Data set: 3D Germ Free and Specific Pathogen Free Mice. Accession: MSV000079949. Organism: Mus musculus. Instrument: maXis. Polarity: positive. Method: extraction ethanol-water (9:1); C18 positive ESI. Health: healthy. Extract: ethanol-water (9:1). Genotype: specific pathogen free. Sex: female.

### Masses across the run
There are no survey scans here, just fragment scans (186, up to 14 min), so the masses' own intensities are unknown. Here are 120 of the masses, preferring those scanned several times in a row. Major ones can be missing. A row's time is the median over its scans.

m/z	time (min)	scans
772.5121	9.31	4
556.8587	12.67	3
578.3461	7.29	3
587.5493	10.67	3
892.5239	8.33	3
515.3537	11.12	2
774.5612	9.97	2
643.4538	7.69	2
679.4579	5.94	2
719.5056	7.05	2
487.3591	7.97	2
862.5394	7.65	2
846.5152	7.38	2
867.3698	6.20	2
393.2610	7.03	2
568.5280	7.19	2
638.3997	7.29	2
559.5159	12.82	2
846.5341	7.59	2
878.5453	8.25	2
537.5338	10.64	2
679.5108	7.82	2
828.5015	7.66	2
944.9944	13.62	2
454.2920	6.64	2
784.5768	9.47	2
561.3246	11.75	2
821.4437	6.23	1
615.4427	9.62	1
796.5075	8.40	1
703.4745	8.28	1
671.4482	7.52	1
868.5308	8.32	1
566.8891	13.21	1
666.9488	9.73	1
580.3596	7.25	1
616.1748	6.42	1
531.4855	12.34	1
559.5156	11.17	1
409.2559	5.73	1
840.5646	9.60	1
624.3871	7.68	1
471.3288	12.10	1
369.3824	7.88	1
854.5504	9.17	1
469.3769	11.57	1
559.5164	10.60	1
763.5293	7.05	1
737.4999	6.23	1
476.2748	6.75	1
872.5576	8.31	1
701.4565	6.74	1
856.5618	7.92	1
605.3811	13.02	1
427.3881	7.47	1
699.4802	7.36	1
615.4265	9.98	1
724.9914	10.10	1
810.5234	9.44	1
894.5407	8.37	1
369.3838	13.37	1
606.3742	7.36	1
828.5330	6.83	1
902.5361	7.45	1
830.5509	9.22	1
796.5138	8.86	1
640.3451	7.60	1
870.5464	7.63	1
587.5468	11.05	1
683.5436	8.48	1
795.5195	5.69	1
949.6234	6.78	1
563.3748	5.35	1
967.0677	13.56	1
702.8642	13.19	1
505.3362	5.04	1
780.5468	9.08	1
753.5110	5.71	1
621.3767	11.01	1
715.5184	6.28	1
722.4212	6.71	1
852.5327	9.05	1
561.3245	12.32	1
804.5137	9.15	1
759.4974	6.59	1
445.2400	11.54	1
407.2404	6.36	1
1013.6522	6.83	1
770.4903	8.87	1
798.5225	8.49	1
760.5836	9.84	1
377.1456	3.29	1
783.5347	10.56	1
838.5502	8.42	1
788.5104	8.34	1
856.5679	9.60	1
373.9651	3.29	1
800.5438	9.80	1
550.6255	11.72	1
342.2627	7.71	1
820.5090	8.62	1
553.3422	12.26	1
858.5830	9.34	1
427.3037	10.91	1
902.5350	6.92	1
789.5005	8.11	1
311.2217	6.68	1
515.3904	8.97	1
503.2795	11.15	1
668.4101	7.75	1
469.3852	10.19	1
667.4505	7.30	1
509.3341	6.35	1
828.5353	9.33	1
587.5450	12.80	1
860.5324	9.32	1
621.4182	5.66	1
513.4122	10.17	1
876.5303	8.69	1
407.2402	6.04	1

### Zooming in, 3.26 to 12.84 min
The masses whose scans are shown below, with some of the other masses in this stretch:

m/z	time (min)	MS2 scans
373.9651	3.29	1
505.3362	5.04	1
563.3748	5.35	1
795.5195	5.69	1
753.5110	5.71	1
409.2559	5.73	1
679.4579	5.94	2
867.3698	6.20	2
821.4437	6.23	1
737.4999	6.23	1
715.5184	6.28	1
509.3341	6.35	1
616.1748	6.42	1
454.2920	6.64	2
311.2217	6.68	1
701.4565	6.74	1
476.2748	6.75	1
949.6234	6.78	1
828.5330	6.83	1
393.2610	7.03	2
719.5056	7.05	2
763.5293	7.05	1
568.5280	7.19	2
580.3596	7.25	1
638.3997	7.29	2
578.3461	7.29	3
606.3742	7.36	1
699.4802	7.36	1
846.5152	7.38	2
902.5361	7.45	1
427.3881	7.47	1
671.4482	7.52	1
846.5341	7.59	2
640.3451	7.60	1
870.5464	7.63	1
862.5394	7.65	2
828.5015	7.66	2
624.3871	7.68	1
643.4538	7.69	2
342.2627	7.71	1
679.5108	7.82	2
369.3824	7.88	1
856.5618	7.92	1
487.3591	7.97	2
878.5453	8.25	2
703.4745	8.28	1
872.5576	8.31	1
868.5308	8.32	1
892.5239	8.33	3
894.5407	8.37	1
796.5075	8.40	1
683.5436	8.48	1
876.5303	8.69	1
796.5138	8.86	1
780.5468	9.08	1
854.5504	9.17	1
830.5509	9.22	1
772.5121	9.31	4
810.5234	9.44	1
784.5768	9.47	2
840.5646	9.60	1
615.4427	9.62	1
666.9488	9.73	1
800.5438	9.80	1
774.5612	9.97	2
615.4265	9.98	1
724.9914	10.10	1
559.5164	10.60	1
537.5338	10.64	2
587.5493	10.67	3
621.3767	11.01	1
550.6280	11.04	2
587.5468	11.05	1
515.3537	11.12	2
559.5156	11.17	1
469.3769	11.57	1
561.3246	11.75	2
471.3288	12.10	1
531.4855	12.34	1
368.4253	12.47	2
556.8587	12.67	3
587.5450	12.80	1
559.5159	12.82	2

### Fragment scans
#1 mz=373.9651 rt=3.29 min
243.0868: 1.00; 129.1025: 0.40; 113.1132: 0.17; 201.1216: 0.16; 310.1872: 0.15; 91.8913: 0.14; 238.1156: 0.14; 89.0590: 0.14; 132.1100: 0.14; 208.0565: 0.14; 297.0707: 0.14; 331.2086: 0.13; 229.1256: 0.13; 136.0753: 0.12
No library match. No confident formula. By mass alone: 129.1025 C6H13N2O+, 89.0590 C4H9O2+.

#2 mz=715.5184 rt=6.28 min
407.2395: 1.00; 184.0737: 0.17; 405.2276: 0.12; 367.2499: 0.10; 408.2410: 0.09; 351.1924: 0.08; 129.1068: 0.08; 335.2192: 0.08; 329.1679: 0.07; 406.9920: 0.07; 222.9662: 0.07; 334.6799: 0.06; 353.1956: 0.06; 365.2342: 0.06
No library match. No confident formula.

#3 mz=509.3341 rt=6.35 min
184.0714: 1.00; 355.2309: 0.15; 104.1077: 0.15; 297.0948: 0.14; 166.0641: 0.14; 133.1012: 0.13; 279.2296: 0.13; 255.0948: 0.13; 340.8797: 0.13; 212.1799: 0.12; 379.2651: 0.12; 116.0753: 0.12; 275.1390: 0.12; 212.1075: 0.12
Ion formula probably C24H50N2O7P+. This scan alone may not settle the call.

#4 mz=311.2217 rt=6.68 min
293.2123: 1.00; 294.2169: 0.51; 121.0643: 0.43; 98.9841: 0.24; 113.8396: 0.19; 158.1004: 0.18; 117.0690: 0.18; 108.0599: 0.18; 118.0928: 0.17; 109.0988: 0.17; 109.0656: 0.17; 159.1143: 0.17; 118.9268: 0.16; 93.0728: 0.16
The ion is C18H31O4+. Some main peaks are unassigned, so the spectrum may be mixed.

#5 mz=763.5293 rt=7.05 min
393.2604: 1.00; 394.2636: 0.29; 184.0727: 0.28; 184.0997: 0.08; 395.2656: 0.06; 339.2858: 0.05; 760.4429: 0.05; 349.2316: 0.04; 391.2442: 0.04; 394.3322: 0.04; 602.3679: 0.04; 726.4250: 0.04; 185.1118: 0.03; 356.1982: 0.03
Ion formula probably C42H76NaO10+. (p = 0.56).
Assigned peaks:
- 393.2604 C21H38NaO5+
- 339.2858 C19H40NaO3+

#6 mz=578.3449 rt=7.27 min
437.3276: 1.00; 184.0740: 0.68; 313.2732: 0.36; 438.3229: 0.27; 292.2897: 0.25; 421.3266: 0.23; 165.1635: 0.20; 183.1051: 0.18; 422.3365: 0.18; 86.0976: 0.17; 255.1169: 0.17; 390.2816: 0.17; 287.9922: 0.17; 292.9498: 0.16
Ion formula probably C28H53NO9P+. (p = 0.84). Likely class: Glycerophospholipids.
Assigned peaks:
- 438.3229 C25H44NO5+ (C3H9O4P lost)
- 437.3276 C26H45O5+ (C2H8NO4P lost)
- 422.3365 C26H46O4+•
- 313.2732 C19H37O3+
- 255.1169 C20H15+
- 183.1051 C13H13N+•
- 165.1635 C12H21+

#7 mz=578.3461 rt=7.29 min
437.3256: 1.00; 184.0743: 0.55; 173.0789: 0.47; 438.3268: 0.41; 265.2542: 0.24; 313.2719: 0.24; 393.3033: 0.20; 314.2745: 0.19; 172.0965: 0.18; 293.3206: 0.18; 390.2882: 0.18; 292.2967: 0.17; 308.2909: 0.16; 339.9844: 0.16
Ion formula probably C28H53NO9P+. This scan alone may not settle the call. (p = 0.83).
Assigned peaks:
- 437.3256 C26H45O5+ (C2H8NO4P lost)
- 393.3033 C27H39NO+•
- 313.2719 C19H37O3+
- 293.3206 C21H41+
- 265.2542 C18H33O+
- 172.0965 C8H14NO3+

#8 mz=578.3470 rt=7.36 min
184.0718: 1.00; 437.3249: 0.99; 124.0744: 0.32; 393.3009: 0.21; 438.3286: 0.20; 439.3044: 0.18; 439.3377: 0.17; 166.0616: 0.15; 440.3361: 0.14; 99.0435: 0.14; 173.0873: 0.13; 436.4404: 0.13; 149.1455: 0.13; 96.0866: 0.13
Ion formula probably C28H53NO9P+. This scan alone may not settle the call.

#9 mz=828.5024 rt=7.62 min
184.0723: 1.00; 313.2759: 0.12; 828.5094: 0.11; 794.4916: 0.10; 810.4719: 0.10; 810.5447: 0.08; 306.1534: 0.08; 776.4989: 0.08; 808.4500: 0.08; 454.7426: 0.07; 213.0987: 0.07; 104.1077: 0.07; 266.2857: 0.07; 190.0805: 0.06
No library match. No confident formula. By mass alone: 104.1077 C5H14NO+.

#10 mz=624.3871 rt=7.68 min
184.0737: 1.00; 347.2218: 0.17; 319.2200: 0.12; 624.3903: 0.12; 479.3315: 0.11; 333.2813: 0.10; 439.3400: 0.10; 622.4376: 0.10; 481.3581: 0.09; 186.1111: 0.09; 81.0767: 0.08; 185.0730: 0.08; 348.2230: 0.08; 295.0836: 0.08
Ion formula probably C30H59NO10P+. (p = 0.78).
Assigned peaks:
- 624.3903 C30H59NO10P+ (precursor)
- 479.3315 C28H48O4P+
- 439.3400 C26H47O5+ (C4H12NO5P lost)

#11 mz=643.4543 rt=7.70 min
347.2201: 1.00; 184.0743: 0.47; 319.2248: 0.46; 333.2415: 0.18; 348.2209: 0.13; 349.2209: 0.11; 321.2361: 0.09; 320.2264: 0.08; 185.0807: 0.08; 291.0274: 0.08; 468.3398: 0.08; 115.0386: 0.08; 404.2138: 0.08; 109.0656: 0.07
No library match. No confident formula. By mass alone: 115.0386 C5H7O3+, 109.0656 C7H9O+.

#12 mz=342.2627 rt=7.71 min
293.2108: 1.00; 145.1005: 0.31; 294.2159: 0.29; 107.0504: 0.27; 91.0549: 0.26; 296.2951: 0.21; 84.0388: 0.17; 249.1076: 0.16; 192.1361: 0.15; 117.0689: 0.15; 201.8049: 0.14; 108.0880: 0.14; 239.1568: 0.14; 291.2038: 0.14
Ion formula probably C19H36NO4+. Some main peaks are unassigned, so the spectrum may be mixed.

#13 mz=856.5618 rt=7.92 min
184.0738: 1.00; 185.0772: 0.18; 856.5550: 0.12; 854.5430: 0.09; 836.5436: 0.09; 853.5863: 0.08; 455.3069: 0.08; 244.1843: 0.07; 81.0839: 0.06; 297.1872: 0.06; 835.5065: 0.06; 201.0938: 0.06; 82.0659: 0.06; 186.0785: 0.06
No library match. No confident formula. By mass alone: 82.0659 C5H8N+.

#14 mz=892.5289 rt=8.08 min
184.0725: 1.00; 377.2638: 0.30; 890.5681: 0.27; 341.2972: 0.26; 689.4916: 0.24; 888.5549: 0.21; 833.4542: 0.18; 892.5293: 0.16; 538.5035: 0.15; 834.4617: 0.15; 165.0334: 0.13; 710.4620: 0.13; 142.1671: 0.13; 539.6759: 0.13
Ion formula probably C46H80NNaO12P+. This ion alone may not settle the call. (p = 0.90).
Assigned peaks:
- 892.5293 C46H80NNaO12P+ (precursor)
- 834.4617 C43H72NaO12P+•
- 833.4542 C43H71NaO12P+ (C3H9N lost)

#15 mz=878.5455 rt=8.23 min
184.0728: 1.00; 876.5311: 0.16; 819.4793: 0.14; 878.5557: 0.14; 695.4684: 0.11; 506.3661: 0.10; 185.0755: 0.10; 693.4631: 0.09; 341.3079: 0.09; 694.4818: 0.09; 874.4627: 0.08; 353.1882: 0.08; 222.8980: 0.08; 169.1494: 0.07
Ion formula probably C46H82NNaO11P+. This ion alone may not settle the call. (p = 0.69).
Assigned peaks:
- 878.5557 C46H82NNaO11P+ (precursor)
- 819.4793 C43H73NaO11P+ (C3H9N lost)
- 693.4631 C43H66O5P+
- 506.3661 C26H52NO8+

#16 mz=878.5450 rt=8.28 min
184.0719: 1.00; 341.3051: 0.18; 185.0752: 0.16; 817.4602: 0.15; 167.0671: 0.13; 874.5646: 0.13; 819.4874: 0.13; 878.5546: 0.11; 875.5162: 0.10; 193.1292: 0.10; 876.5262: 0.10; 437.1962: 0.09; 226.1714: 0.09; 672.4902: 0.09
Ion formula probably C46H82NNaO11P+. This ion alone may not settle the call. (p = 0.64).
Assigned peaks:
- 878.5546 C46H82NNaO11P+ (precursor)
- 341.3051 C21H41O3+
- 167.0671 C7H12NaO3+

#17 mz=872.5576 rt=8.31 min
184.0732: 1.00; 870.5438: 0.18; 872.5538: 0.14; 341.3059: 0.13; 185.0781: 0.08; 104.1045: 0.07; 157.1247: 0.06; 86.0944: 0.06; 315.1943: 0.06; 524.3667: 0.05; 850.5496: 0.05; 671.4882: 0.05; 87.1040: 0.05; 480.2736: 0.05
Ion formula probably C46H83NO12P+. This scan alone may not settle the call. (p = 0.85).
Assigned peaks:
- 480.2736 C22H43NO8P+
- 341.3059 C21H41O3+

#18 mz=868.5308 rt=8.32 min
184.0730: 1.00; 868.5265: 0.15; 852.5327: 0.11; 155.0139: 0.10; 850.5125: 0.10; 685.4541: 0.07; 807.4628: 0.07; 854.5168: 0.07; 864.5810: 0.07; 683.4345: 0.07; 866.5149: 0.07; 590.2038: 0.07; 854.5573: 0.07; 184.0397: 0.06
Ion formula probably C46H79NO12P+. This scan alone may not settle the call. (p = 0.77).
Assigned peaks:
- 868.5265 C46H79NO12P+ (precursor)
- 854.5168 C45H77NO12P+ (CH2 lost)
- 184.0397 C11H6NO2+
Ranked candidates for C46H78NO12P [M+H]+:
- CCC=CCC=CCC=CCC=CCCCCC(=O)OCC(COP(=O)([O-])OCC[N+](C)(C)C)OC(=O)CCCC=CCC1C(O)CC(O)OC1C=CC(O)CCCCC, p=0.09
- CCC=CCC=CCC=CCC=CCCCCC(=O)OC(COC(=O)CCCC=CCC1C(O)CC(O)OC1C=CC(O)CCCCC)COP(=O)([O-])OCC[N+](C)(C)C, p=0.09
- CCCCCC(O)C=CC=CC=CC=CC(O)C(O)CCCC(=O)OC(COC(=O)CCCCCCCCc1oc(CCC)c(C)c1C)COP(=O)([O-])OCC[N+](C)(C)C, p=0.04
- CCCCCC(O)C=CC=CC=CC=CC(O)C(O)CCCC(=O)OCC(COP(=O)([O-])OCC[N+](C)(C)C)OC(=O)CCCCCCCCc1oc(CCC)c(C)c1C, p=0.03
- CCC=CCC=CCC=CCC=CCCCCC(=O)OCC(COP(=O)([O-])OCC[N+](C)(C)C)OC(=O)CCCCC(=O)CC1C(O)CC(O)C1C=CC(O)CCCCC, p=0.03
- other, p=0.72

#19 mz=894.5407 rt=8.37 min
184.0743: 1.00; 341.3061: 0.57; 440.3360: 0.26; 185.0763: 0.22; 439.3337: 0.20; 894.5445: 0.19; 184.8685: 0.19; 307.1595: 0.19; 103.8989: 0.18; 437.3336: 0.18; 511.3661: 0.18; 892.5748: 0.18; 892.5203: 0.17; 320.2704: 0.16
Ion formula probably C46H82NNaO12P+. This ion alone may not settle the call. (p = 0.68).
Assigned peaks:
- 894.5445 C46H82NNaO12P+ (precursor)
- 341.3061 C21H41O3+

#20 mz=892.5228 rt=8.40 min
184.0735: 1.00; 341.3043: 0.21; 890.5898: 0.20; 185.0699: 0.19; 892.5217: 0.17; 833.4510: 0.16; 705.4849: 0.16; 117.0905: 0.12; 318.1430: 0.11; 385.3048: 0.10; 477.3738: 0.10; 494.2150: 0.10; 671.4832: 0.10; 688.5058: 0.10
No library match. No confident formula. Mass differences fit C3H9N to 833.4510.

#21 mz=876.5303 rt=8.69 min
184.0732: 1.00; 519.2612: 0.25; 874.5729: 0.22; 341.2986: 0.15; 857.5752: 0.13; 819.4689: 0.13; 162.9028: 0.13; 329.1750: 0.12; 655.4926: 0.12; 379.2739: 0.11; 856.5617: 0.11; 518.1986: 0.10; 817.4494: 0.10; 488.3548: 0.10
Ion formula probably C46H80NNaO11P+. This ion alone may not settle the call. (p = 0.72).
Assigned peaks:
- 819.4689 C42H71NNaO11P+•
- 488.3548 C24H51NNaO7+
- 329.1750 C20H25O4+

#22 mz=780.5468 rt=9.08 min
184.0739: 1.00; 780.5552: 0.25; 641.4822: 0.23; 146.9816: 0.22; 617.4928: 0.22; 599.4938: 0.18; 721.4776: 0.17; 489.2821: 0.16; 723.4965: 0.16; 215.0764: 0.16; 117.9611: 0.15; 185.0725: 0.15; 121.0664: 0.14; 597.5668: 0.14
Ion formula probably C42H80NNaO8P+. This ion alone may not settle the call.

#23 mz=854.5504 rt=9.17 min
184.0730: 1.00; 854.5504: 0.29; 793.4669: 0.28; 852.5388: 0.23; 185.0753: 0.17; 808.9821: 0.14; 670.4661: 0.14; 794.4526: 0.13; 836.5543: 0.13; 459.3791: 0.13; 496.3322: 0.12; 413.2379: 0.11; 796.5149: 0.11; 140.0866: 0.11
Ion formula probably C46H81NO11P+. This scan alone may not settle the call.

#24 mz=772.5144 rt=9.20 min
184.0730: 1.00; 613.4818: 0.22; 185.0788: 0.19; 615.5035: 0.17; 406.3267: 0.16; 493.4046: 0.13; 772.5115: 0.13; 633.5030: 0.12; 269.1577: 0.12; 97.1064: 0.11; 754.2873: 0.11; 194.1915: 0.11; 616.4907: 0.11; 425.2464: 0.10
A weak lead: PS 35:3, C41H74NO10P, [M+H]+. This scan alone may not settle the call. (p = 0.53).
Assigned peaks:
- 772.5115 C41H75NO10P+ (precursor)
- 633.5030 C39H70O4P+ (C2H5NO6 lost)
- 425.2464 C23H38O5P+
- 194.1915 C13H24N+

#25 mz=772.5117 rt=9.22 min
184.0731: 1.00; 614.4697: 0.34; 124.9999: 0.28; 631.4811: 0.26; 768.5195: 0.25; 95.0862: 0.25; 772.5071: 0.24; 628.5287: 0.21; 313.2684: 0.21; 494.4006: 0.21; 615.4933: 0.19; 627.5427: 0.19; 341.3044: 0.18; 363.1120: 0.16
Likely the lipid PS 35:3 (C41H74NO10P, [M+H]+). (p = 0.73).
Assigned peaks:
- 772.5071 C41H75NO10P+ (precursor)
- 628.5287 C40H70NO4+ (CH5O6P lost)
- 615.4933 C39H68O3P+ (C2H7NO7 lost)
- 614.4697 C38H65NO3P+
- 341.3044 C21H41O3+
- 124.9999 C2H6O4P+
- 95.0862 C7H11+

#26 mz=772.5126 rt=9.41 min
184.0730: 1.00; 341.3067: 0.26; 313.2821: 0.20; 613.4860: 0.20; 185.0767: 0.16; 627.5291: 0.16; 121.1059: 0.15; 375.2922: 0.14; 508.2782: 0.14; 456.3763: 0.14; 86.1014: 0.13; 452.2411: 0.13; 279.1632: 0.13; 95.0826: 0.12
Likely the lipid PS 35:3 (C41H74NO10P, [M+H]+). (p = 0.75).
Assigned peaks:
- 613.4860 C39H65O5+
- 452.2411 C20H39NO8P+
- 375.2922 C27H37N+•
- 341.3067 C21H41O3+
- 279.1632 C19H21NO+•

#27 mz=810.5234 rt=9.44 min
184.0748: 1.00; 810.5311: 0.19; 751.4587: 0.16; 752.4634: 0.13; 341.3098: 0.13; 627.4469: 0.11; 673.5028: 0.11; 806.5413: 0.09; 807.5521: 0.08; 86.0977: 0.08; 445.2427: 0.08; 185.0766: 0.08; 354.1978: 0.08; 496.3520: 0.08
Ion formula probably C44H77NO10P+. This scan alone may not settle the call. (p = 0.77).
Assigned peaks:
- 810.5311 C44H77NO10P+ (precursor)
- 752.4634 C41H69O10P+•
- 751.4587 C41H68O10P+ (C3H9N lost)
- 341.3098 C24H39N+•

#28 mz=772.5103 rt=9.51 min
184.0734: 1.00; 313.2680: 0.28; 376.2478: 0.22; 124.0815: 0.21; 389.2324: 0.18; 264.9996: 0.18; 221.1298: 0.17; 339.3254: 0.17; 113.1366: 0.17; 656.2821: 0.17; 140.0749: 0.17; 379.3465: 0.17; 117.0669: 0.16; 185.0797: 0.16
A weak lead: PS 35:3, C41H74NO10P, [M+H]+. (p = 0.58).
Assigned peaks:
- 389.2324 C23H33O5+
- 376.2478 C22H34NO4+
- 339.3254 C22H43O2+
- 221.1298 C10H22O3P+

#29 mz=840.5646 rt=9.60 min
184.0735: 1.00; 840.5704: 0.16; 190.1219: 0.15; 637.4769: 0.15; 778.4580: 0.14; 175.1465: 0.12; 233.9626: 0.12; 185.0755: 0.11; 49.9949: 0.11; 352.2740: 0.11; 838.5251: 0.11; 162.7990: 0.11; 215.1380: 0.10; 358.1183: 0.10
Ion formula probably C46H81NO10P+. What was isolated is the M+2 isotope of that ion. (p = 0.58)

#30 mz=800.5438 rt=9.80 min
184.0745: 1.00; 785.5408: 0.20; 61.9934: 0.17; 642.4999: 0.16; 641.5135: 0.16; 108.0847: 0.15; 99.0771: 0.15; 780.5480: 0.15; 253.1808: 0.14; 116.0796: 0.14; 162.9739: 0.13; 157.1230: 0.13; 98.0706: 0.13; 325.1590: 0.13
Ion formula probably C43H79NO10P+.

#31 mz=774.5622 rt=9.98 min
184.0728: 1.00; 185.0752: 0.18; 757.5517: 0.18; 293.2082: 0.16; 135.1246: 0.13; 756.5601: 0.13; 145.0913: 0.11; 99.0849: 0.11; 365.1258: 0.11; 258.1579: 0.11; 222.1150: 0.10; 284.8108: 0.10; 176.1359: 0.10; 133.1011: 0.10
Likely formula C42H80NO9P ([M+H]+, ion C42H81NO9P+).

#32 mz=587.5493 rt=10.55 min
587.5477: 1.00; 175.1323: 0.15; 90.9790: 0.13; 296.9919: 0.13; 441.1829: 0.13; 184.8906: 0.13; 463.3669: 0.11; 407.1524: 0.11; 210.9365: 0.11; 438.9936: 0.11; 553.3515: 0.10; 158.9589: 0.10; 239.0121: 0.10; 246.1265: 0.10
Ion formula probably C36H72N2NaO2+. This ion alone may not settle the call.

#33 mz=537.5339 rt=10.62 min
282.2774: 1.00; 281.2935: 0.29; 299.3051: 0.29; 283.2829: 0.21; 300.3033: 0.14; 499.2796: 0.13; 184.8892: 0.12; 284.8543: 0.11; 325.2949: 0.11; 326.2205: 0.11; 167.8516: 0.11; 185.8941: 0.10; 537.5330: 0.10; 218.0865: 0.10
Ion formula probably C34H69N2O2+. (p = 0.58).
Assigned peaks:
- 537.5330 C34H69N2O2+ (precursor)
- 299.3051 C18H39N2O+
- 282.2774 C18H36NO+
- 281.2935 C18H37N2+
Ranked candidates for C34H68N2O2 [M+H]+:
- N-[2-(hexadecanoylamino)ethyl]hexadecanamide, CCCCCCCCCCCCCCCC(=O)NCCNC(=O)CCCCCCCCCCCCCCC, p=0.29
- other, p=0.71

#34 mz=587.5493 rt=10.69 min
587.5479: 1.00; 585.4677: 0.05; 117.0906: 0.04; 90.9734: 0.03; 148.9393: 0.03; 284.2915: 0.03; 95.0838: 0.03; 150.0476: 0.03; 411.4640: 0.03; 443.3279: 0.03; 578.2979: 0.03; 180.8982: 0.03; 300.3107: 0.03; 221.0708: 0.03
Ion formula probably C36H72N2NaO2+. This ion alone may not settle the call.

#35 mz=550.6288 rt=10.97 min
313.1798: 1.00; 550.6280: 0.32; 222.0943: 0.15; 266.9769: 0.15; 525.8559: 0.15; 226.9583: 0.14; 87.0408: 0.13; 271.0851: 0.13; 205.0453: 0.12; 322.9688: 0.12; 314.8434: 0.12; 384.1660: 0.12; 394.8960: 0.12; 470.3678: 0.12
Ion formula probably C38H80N+. This scan alone may not settle the call. Some main peaks are unassigned, so the spectrum may be mixed.

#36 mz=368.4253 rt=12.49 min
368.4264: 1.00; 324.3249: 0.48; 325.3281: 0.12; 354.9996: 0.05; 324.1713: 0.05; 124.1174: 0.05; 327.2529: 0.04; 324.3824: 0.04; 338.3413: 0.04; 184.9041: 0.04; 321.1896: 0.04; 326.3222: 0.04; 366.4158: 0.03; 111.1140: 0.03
Ion formula probably C25H54N+. This scan alone may not settle the call.

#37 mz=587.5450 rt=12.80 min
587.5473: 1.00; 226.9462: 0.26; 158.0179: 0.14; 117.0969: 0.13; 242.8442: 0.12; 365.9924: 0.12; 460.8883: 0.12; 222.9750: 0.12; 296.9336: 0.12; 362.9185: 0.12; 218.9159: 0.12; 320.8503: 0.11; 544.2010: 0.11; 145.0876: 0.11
Likely inorganic or metal-containing ion. (p = 0.65)

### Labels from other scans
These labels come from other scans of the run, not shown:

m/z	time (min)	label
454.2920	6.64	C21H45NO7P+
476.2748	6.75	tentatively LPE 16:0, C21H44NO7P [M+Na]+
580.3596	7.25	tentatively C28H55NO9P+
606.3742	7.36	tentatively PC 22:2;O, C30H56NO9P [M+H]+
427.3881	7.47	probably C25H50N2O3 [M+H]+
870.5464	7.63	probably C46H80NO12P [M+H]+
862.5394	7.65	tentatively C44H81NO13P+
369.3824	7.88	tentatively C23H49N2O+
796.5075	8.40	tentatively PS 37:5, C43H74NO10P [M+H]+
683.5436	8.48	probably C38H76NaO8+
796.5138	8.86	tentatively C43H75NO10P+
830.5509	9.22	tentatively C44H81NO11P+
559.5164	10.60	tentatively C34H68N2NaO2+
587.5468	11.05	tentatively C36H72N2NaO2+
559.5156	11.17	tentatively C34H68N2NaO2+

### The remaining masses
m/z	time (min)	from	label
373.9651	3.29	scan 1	unassigned
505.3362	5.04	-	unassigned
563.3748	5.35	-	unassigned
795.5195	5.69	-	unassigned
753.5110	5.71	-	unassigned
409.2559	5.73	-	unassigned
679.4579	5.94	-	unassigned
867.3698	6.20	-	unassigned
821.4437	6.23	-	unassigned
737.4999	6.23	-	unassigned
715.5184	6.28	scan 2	unassigned
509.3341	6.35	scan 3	tentatively C24H50N2O7P+
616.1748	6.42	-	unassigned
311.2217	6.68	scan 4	probably C18H31O4+ (the spectrum may be mixed)
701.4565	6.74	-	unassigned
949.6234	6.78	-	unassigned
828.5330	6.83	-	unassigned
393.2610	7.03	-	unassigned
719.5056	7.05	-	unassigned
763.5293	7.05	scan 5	tentatively C42H76NaO10+
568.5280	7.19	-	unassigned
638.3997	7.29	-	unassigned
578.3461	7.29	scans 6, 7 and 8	tentatively C28H53NO9P+
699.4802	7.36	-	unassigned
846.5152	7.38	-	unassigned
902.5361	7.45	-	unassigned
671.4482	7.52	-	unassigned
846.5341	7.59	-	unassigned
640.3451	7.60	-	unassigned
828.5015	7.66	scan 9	unassigned
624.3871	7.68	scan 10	tentatively C30H59NO10P+
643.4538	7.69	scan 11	unassigned
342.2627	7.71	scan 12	tentatively C19H36NO4+ (the spectrum may be mixed)
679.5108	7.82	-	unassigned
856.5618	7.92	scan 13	unassigned
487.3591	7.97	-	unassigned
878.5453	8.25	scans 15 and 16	tentatively C46H82NNaO11P+
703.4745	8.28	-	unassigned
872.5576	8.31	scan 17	tentatively C46H83NO12P+
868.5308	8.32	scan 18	tentatively C46H79NO12P+
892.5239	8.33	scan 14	tentatively C46H80NNaO12P+
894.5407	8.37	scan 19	tentatively C46H82NNaO12P+
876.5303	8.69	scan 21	tentatively C46H80NNaO11P+
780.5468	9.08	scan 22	tentatively C42H80NNaO8P+
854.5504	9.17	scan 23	tentatively C46H81NO11P+
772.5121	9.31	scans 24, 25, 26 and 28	likely PS 35:3, C41H74NO10P [M+H]+
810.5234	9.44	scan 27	tentatively C44H77NO10P+
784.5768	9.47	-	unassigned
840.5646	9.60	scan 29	perhaps an isotope peak of C46H81NO10P+
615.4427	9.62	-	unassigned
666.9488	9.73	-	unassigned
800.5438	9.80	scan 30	tentatively C43H79NO10P+
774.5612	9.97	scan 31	probably C42H80NO9P [M+H]+
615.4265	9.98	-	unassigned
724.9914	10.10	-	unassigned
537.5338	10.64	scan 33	tentatively C34H69N2O2+
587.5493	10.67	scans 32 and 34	tentatively C36H72N2NaO2+
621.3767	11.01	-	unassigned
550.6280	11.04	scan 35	tentatively C38H80N+ (the spectrum may be mixed)
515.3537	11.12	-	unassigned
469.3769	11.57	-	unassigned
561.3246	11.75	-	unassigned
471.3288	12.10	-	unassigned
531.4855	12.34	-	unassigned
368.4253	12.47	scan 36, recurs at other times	tentatively C25H54N+ (perhaps background, or a peak's tail)
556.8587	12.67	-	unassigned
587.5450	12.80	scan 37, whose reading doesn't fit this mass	unassigned
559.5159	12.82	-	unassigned